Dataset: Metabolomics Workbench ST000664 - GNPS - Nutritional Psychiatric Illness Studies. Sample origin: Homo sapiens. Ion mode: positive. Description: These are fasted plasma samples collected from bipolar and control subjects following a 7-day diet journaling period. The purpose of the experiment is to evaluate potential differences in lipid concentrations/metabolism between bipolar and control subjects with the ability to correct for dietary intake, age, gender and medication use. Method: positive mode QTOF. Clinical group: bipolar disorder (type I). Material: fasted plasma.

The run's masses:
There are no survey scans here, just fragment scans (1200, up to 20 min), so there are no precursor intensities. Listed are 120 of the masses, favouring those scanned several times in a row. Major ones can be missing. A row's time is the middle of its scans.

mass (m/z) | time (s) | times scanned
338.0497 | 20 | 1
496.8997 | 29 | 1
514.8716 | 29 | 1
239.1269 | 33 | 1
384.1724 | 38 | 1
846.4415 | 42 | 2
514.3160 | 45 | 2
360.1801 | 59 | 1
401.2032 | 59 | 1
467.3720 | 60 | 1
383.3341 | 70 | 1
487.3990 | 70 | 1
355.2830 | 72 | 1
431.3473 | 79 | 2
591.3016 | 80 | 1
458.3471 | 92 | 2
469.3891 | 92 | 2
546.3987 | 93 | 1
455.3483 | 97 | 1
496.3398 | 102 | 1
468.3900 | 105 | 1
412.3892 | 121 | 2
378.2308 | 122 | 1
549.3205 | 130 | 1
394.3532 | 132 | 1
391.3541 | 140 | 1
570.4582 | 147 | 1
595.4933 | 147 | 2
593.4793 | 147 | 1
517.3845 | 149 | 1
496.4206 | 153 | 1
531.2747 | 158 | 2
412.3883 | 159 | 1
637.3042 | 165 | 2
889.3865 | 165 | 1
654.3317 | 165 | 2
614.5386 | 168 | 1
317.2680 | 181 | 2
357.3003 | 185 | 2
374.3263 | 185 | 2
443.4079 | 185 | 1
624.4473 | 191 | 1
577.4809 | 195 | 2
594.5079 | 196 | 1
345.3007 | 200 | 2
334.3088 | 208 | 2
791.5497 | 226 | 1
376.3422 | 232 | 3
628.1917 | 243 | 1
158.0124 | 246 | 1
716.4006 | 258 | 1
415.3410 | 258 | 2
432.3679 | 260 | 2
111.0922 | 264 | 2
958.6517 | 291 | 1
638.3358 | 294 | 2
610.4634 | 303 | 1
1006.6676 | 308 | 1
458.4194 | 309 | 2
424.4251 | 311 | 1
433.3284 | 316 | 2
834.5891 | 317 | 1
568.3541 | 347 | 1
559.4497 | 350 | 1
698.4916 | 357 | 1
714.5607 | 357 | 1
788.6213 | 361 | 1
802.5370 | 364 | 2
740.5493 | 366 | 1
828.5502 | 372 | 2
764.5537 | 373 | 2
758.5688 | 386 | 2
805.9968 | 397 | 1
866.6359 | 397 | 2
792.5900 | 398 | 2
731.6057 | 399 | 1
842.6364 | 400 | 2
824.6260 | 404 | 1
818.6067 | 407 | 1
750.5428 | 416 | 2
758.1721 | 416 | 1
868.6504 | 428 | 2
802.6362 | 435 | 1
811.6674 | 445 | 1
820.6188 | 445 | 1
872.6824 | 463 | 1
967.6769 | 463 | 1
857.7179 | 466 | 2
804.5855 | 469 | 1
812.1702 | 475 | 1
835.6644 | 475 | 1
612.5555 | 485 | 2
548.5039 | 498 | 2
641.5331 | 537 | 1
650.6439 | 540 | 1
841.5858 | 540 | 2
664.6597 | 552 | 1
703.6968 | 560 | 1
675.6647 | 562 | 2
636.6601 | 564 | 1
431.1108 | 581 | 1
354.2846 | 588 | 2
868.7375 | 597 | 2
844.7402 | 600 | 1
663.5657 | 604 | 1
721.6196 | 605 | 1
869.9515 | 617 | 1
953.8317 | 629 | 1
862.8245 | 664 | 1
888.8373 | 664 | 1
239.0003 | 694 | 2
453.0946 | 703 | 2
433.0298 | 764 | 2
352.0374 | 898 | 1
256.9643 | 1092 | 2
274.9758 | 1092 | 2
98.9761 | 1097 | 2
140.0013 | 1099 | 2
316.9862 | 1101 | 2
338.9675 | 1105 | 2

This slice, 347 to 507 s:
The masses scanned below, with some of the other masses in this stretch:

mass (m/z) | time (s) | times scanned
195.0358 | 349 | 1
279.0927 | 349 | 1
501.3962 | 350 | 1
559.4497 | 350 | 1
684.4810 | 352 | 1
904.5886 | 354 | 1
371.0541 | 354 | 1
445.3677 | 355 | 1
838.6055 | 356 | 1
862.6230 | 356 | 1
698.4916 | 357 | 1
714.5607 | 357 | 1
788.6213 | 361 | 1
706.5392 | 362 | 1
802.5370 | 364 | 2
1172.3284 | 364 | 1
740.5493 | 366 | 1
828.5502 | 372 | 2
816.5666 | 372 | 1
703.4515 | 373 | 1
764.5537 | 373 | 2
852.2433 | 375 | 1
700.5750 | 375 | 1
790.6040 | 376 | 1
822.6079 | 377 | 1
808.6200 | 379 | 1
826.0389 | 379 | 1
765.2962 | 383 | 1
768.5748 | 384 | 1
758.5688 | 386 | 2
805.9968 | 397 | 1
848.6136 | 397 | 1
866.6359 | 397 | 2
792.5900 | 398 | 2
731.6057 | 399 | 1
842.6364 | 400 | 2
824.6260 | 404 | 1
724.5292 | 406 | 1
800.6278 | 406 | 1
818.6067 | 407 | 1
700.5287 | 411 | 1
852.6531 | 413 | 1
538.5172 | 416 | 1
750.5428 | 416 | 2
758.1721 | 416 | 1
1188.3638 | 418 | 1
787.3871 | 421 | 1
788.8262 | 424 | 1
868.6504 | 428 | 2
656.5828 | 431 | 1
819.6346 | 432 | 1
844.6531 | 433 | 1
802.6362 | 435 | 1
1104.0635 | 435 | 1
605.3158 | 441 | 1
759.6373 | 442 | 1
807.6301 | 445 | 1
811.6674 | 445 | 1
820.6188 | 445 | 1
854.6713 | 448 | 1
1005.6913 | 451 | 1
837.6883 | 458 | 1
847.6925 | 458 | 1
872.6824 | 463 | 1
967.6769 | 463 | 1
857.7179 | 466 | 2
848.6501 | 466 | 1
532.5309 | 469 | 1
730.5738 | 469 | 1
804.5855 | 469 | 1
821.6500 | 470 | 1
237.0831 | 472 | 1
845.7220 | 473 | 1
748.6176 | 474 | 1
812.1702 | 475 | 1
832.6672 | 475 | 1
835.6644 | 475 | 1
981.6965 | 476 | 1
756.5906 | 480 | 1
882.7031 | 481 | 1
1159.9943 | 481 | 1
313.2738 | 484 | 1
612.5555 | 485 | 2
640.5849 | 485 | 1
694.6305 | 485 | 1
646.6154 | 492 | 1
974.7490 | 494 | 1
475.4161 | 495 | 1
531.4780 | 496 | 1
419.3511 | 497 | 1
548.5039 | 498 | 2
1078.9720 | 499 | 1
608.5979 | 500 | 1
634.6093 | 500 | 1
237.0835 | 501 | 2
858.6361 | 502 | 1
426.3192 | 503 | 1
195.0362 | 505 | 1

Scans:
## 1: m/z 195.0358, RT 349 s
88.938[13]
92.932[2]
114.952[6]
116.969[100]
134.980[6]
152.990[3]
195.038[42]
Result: Likely inorganic or metal-containing ion.

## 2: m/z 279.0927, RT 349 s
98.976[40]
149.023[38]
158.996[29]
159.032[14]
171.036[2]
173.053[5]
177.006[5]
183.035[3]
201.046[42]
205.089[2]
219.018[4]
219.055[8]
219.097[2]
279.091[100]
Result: Triphenylphosphine oxide, O=P(c1ccccc1)(c1ccccc1)c1ccccc1 or a close isomer (C18H15OP, [M+H]+).

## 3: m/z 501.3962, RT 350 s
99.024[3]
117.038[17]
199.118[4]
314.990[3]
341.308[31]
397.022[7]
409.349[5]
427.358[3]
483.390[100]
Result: Candidate ion formulas, none certain: C29H57O4S+ 0.39.

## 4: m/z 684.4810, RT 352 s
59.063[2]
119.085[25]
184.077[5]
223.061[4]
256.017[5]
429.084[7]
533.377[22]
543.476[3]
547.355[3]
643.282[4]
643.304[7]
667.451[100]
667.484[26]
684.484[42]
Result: Unknown.

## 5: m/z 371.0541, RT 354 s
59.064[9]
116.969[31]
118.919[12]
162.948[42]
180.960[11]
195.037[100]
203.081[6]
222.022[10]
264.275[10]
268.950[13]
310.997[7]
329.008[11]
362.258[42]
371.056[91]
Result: Likely metal adduct ion. This scan alone may not settle the call.

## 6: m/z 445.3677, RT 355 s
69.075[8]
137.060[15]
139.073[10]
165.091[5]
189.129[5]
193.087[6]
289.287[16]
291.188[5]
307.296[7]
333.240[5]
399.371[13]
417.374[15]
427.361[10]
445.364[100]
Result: Best ion formula, uncertain: C29H49O3+.

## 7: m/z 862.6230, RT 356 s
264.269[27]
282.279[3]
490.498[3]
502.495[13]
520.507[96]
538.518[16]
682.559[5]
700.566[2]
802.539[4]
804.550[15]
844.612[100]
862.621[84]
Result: Tentatively the lipid Hex2Cer 34:1;O2 (C46H87NO13, [M+H]+).
Peak formulas, by exact mass: 264.269 = C18H34N+ | 502.495 = C34H64NO+ | 520.507 = C34H66NO2+ | 538.518 = C34H68NO3+ | 682.559 = C40H76NO7+ | 804.550 = C42H78NO13+ | 844.612 = C46H86NO12+ | 862.621 = C46H88NO13+ precursor

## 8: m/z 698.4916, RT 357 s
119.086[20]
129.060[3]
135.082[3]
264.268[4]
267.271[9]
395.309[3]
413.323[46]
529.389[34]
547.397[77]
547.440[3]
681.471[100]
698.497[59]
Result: Best ion formula, uncertain: C42H68NO7+.
Candidates for C42H64O7 [M+NH4]+, with the chance of each: CCCCCCCCCCCCCCCCCC(=O)OCC(O)C1OC(c2ccc(C)c(C)c2)OC2COC(c3ccc(C)c(C)c3)OC21 0.23 | other 0.77
Peak formulas, by exact mass: 119.086 = C9H11+ | 264.268 = C18H34N+ | 529.389 = C33H53O5+ | 547.397 = C33H55O6+ | 681.471 = C42H65O7+ | 698.497 = C42H68NO7+ precursor

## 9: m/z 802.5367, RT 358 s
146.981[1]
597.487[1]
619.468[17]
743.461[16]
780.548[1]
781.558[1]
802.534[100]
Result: Probably PC 36:5, C44H78NO8P, as [M+Na]+.
Peak formulas, by exact mass: 146.981 = C2H5NaO4P+ | 743.461 = C41H69NaO8P+ | 802.534 = C44H78NNaO8P+ precursor

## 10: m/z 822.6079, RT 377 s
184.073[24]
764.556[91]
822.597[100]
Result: Best ion formula, uncertain: C47H85NO8P+.
Peak formulas, by exact mass: 184.073 = C5H15NO4P+ | 764.556 = C44H79NO7P+ | 822.597 = C47H85NO8P+ precursor

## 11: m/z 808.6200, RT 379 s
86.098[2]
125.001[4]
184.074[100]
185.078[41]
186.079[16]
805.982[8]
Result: Level 4: C47H87NO7P+.
Peak formulas, by exact mass: 184.074 = C5H15NO4P+

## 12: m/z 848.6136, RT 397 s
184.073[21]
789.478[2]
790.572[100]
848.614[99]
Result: Best ion formula, uncertain: C49H87NO8P+.
Peak formulas, by exact mass: 184.073 = C5H15NO4P+ | 790.572 = C46H81NO7P+ | 848.614 = C49H87NO8P+ precursor

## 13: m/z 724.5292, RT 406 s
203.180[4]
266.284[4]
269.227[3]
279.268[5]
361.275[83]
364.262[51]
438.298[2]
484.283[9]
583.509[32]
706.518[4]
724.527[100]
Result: Tentatively the lipid PE O-36:5 (C41H74NO7P, [M+H]+).
Peak formulas, by exact mass: 203.180 = C15H23+ | 266.284 = C18H36N+ | 269.227 = C20H29+ | 279.268 = C19H35O+ | 361.275 = C23H37O3+ | 484.283 = C25H43NO6P+ | 583.509 = C39H67O3+ | 706.518 = C41H73NO6P+ | 724.527 = C41H75NO7P+ precursor

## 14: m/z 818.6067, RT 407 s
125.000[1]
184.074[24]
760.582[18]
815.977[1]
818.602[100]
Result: Ion C48H85NO7P+, likely [M+H]+ of C48H84NO7P; structure open.
Peak formulas, by exact mass: 184.074 = C5H15NO4P+ | 818.602 = C48H85NO7P+ precursor

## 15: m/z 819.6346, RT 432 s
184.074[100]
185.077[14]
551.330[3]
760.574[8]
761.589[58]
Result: The ion is C46H89N2NaO6P+. Likely class: Sphingolipids. Another ion of the same compound would help confirm this.

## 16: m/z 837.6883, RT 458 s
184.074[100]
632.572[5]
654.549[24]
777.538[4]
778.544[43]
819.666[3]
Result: Probably SM 44:4;O2, C49H93N2O6P, as [M+H]+.
Peak formulas, by exact mass: 184.074 = C5H15NO4P+ | 632.572 = C37H79NO4P+

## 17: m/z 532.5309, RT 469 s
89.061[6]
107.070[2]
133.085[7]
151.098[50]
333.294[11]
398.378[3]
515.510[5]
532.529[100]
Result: Best ion formula, uncertain: C32H70NO4+. This scan alone may not settle the call.

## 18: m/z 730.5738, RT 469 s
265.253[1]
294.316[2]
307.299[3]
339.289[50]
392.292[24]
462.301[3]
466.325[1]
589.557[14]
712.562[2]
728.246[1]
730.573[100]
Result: Tentatively the lipid PE O-36:2 (C41H80NO7P, [M+H]+).
Peak formulas, by exact mass: 294.316 = C20H40N+ | 307.299 = C21H39O+ | 339.289 = C21H39O3+ | 462.301 = C23H45NO6P+ | 589.557 = C39H73O3+ | 730.573 = C41H81NO7P+ precursor

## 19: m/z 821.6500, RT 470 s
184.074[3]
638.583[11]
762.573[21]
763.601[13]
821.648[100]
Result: Probably SM 41:2;O2, C46H91N2O6P, as [M+Na]+.
Peak formulas, by exact mass: 762.573 = C43H82NNaO6P+ | 763.601 = C44H85NaO6P+ | 821.648 = C46H91N2NaO6P+ precursor

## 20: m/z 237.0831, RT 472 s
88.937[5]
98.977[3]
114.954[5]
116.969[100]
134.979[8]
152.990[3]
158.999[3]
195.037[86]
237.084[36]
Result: Likely inorganic or metal-containing ion.

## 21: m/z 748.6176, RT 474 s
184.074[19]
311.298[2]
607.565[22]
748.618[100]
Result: Ion C42H87NO7P+, likely [M+H]+ of C42H86NO7P; structure open.
Peak formulas, by exact mass: 184.074 = C5H15NO4P+ | 607.565 = C39H75O4+ | 748.618 = C42H87NO7P+ precursor

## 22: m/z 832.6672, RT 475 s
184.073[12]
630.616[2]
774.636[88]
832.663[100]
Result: Probably HexCer 42:2;O2, C48H91NO8, as [M+Na]+. Another ion of the same compound would help confirm this.

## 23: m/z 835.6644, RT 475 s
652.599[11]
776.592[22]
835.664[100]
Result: Lipid SM 42:2;O2 (C47H93N2O6P, [M+Na]+); chains and positions are not fixed.
Peak formulas, by exact mass: 776.592 = C44H84NNaO6P+ | 835.664 = C47H93N2NaO6P+ precursor

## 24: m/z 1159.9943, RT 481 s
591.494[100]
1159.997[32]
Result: Best ion formula, uncertain: C70H136NaO10+. Another ion of the same compound would help confirm this. Some main peaks are unassigned, so the spectrum may be mixed.

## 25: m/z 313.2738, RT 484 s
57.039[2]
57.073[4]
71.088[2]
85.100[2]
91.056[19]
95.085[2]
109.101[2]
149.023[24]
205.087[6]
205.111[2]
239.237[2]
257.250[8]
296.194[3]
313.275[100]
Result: Fragments with one fitting formula: 95.085 C7H11+, 85.100 C6H13+.

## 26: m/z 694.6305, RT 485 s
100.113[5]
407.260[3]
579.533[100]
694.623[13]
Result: Best ion formula, uncertain: C43H84NO5+.
Peak formulas, by exact mass: 100.113 = C6H14N+ | 579.533 = C37H71O4+

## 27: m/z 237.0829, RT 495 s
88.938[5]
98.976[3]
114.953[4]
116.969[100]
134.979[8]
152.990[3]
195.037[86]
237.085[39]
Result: Likely inorganic or metal-containing ion.

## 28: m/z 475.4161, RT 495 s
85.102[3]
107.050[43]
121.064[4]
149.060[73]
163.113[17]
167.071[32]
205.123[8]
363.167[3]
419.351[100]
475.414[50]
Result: Tentatively octadecyl 3-(3-tert-butyl-4-hydroxyphenyl)propanoate, CCCCCCCCCCCCCCCCCCOC(=O)CCc1ccc(O)c(C(C)(C)C)c1 or a related isomer (C31H54O3, [M+H]+).
Peak formulas, by exact mass: 107.050 = C7H7O+ | 149.060 = C9H9O2+ | 163.113 = C11H15O+ | 167.071 = C9H11O3+ | 205.123 = C13H17O2+ | 419.351 = C27H47O3+ | 475.414 = C31H55O3+ precursor

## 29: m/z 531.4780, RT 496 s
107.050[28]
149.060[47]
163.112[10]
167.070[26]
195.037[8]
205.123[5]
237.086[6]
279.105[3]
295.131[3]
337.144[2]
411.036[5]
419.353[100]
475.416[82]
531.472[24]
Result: Likely Irganox 1076, CCCCCCCCCCCCCCCCCCOC(=O)CCc1cc(C(C)(C)C)c(O)c(C(C)(C)C)c1 or a close isomer (C35H62O3, [M+H]+).
Peak formulas, by exact mass: 107.050 = C7H7O+ | 149.060 = C9H9O2+ | 163.112 = C11H15O+ | 167.070 = C9H11O3+ | 205.123 = C13H17O2+ | 419.353 = C27H47O3+ | 475.416 = C31H55O3+

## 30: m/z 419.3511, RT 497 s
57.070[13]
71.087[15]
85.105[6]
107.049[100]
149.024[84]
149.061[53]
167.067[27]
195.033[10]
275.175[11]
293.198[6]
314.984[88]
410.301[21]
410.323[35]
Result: The ion is C27H47O3+. Possibly formed in the source.

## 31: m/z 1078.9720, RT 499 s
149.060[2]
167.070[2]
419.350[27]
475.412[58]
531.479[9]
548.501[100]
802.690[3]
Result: Elutes with scan 29, and together they fit one molecule, C35H62O3, as [M+H]+ there and [2M+NH4]+ here. That would make the ion C70H128NO6+.

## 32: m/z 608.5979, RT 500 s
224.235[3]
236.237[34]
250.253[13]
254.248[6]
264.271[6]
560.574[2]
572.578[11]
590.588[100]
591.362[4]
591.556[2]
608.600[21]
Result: Tentatively the lipid Cer 39:1;O2 (C39H77NO3, [M+H]+).
Peak formulas, by exact mass: 236.237 = C16H30N+ | 250.253 = C17H32N+ | 254.248 = C16H32NO+ | 264.271 = C18H34N+ | 572.578 = C39H74NO+ | 590.588 = C39H76NO2+ | 608.600 = C39H78NO3+ precursor

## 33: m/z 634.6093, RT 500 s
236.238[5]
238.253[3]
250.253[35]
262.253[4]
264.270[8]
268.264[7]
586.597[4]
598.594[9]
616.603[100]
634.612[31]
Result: Ion C41H80NO3+, likely [M+H]+ of C41H79NO3; structure open.
Peak formulas, by exact mass: 236.238 = C16H30N+ | 250.253 = C17H32N+ | 262.253 = C18H32N+ | 264.270 = C18H34N+ | 268.264 = C17H34NO+ | 586.597 = C40H76NO+ | 598.594 = C41H76NO+ | 616.603 = C41H78NO2+ | 634.612 = C41H80NO3+ precursor

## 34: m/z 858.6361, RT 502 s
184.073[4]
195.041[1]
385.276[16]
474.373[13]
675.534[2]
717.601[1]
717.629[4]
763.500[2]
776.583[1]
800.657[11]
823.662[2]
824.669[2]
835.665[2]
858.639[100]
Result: Best ion formula, uncertain: C51H89NO7P+. This scan alone may not settle the call.
Peak formulas, by exact mass: 184.073 = C5H15NO4P+ | 195.041 = C6H12O5P+ | 385.276 = C25H37O3+ | 717.629 = C46H86O3P+ | 858.639 = C51H89NO7P+ precursor

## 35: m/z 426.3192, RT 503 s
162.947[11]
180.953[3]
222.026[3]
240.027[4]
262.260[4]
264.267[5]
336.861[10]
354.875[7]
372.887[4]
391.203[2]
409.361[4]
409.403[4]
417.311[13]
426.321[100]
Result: Neutral losses: C6H10O5 to 264.267.

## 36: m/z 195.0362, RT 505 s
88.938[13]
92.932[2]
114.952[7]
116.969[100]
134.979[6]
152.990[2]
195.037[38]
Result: Likely inorganic or metal-containing ion.

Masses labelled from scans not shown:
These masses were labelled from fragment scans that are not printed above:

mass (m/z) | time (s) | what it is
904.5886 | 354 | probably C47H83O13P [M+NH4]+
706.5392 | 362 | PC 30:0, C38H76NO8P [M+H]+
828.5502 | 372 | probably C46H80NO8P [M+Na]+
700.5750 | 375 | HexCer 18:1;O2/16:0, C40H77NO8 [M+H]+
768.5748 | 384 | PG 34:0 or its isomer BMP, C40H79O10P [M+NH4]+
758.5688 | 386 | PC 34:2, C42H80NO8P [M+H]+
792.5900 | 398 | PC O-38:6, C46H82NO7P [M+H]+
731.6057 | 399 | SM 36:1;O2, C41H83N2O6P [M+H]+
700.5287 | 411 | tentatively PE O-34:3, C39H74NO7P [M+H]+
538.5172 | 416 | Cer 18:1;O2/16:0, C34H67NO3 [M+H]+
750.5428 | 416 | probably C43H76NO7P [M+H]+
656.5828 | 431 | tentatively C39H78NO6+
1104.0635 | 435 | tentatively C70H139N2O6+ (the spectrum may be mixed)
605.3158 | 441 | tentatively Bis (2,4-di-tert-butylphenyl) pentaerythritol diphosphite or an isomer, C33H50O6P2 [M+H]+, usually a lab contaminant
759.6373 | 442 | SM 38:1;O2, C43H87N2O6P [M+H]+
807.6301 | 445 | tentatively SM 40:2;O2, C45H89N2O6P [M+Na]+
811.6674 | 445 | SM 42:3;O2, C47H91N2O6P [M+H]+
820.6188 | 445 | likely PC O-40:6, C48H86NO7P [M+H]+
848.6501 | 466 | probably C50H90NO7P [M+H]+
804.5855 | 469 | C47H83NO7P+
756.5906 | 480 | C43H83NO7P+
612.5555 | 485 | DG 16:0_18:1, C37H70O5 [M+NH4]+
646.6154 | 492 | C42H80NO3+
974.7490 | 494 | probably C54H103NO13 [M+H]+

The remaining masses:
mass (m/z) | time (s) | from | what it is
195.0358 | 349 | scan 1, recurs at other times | probably an inorganic or metal-containing ion (perhaps background, or a peak's tail)
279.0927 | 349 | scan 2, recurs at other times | likely Triphenylphosphine oxide or an isomer, C18H15OP [M+H]+, usually a lab contaminant (perhaps background, or a peak's tail)
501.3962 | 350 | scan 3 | unlabelled
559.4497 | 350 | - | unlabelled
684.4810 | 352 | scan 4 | unlabelled
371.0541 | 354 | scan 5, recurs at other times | probably a metal adduct ion (perhaps background, or a peak's tail)
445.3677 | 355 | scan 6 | tentatively C29H49O3+
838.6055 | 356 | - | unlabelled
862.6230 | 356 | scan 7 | tentatively Hex2Cer 34:1;O2, C46H87NO13 [M+H]+
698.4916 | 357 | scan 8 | tentatively C42H68NO7+
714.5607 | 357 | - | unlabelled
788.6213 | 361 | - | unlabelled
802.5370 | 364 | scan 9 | likely PC 36:5, C44H78NO8P [M+Na]+
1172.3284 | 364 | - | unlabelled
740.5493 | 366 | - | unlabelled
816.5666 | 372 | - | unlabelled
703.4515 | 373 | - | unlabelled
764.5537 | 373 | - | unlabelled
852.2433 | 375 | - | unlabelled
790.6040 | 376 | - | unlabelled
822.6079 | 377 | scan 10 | tentatively C47H85NO8P+
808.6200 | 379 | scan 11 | C47H87NO7P+
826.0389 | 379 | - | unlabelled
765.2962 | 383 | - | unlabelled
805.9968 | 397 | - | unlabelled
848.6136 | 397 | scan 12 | tentatively C49H87NO8P+
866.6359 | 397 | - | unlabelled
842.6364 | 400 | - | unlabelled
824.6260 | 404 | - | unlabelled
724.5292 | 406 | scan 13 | tentatively PE O-36:5, C41H74NO7P [M+H]+
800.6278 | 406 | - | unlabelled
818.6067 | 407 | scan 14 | probably C48H84NO7P [M+H]+
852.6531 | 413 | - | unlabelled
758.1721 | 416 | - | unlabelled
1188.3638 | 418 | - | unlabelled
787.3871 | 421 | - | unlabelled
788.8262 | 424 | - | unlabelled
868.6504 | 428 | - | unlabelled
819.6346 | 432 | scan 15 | probably C46H89N2NaO6P+
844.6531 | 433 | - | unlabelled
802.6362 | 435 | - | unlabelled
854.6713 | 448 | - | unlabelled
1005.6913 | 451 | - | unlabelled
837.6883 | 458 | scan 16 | likely SM 44:4;O2, C49H93N2O6P [M+H]+
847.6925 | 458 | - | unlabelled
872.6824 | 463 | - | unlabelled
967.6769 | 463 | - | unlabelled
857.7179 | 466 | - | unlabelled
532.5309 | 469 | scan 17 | tentatively C32H70NO4+
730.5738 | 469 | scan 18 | tentatively PE O-36:2, C41H80NO7P [M+H]+
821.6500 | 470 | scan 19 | likely SM 41:2;O2, C46H91N2O6P [M+Na]+
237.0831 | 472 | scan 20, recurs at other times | probably an inorganic or metal-containing ion (perhaps background, or a peak's tail)
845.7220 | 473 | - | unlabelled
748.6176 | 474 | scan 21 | probably C42H86NO7P [M+H]+
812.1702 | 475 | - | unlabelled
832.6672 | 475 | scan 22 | likely HexCer 42:2;O2, C48H91NO8 [M+Na]+
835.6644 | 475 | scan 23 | SM 42:2;O2, C47H93N2O6P [M+Na]+
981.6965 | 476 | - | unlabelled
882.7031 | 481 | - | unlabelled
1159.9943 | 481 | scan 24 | tentatively C70H136NaO10+ (the spectrum may be mixed)
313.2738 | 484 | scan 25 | unlabelled
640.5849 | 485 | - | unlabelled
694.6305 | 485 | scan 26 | tentatively C43H84NO5+
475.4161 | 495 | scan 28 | tentatively octadecyl 3-(3-tert-butyl-4-hydroxyphenyl)propanoate or an isomer, C31H54O3 [M+H]+, usually a lab contaminant
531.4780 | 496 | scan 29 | likely Irganox 1076 or an isomer, C35H62O3 [M+H]+, usually a lab contaminant
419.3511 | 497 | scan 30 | probably C27H47O3+
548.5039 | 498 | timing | probably [M+NH4]+ of the molecule that gives 531.4780 (likely Irganox 1076 or an isomer), usually a lab contaminant
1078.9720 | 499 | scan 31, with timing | probably [2M+NH4]+ of the molecule that gives 531.4780 (likely Irganox 1076 or an isomer), usually a lab contaminant
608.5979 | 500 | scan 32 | tentatively Cer 39:1;O2, C39H77NO3 [M+H]+
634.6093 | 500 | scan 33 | probably C41H79NO3 [M+H]+
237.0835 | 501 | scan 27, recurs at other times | probably an inorganic or metal-containing ion (perhaps background, or a peak's tail)
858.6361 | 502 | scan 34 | tentatively C51H89NO7P+
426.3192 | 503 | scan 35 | unlabelled
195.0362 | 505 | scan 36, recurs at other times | probably an inorganic or metal-containing ion (perhaps background, or a peak's tail)

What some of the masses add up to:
- At 496 s, 3 masses probably come from one molecule, likely Irganox 1076 or an isomer (C35H62O3), usually a lab contaminant: 531.4780 [M+H]+, 548.5039 [M+NH4]+ and 1078.9720 [2M+NH4]+.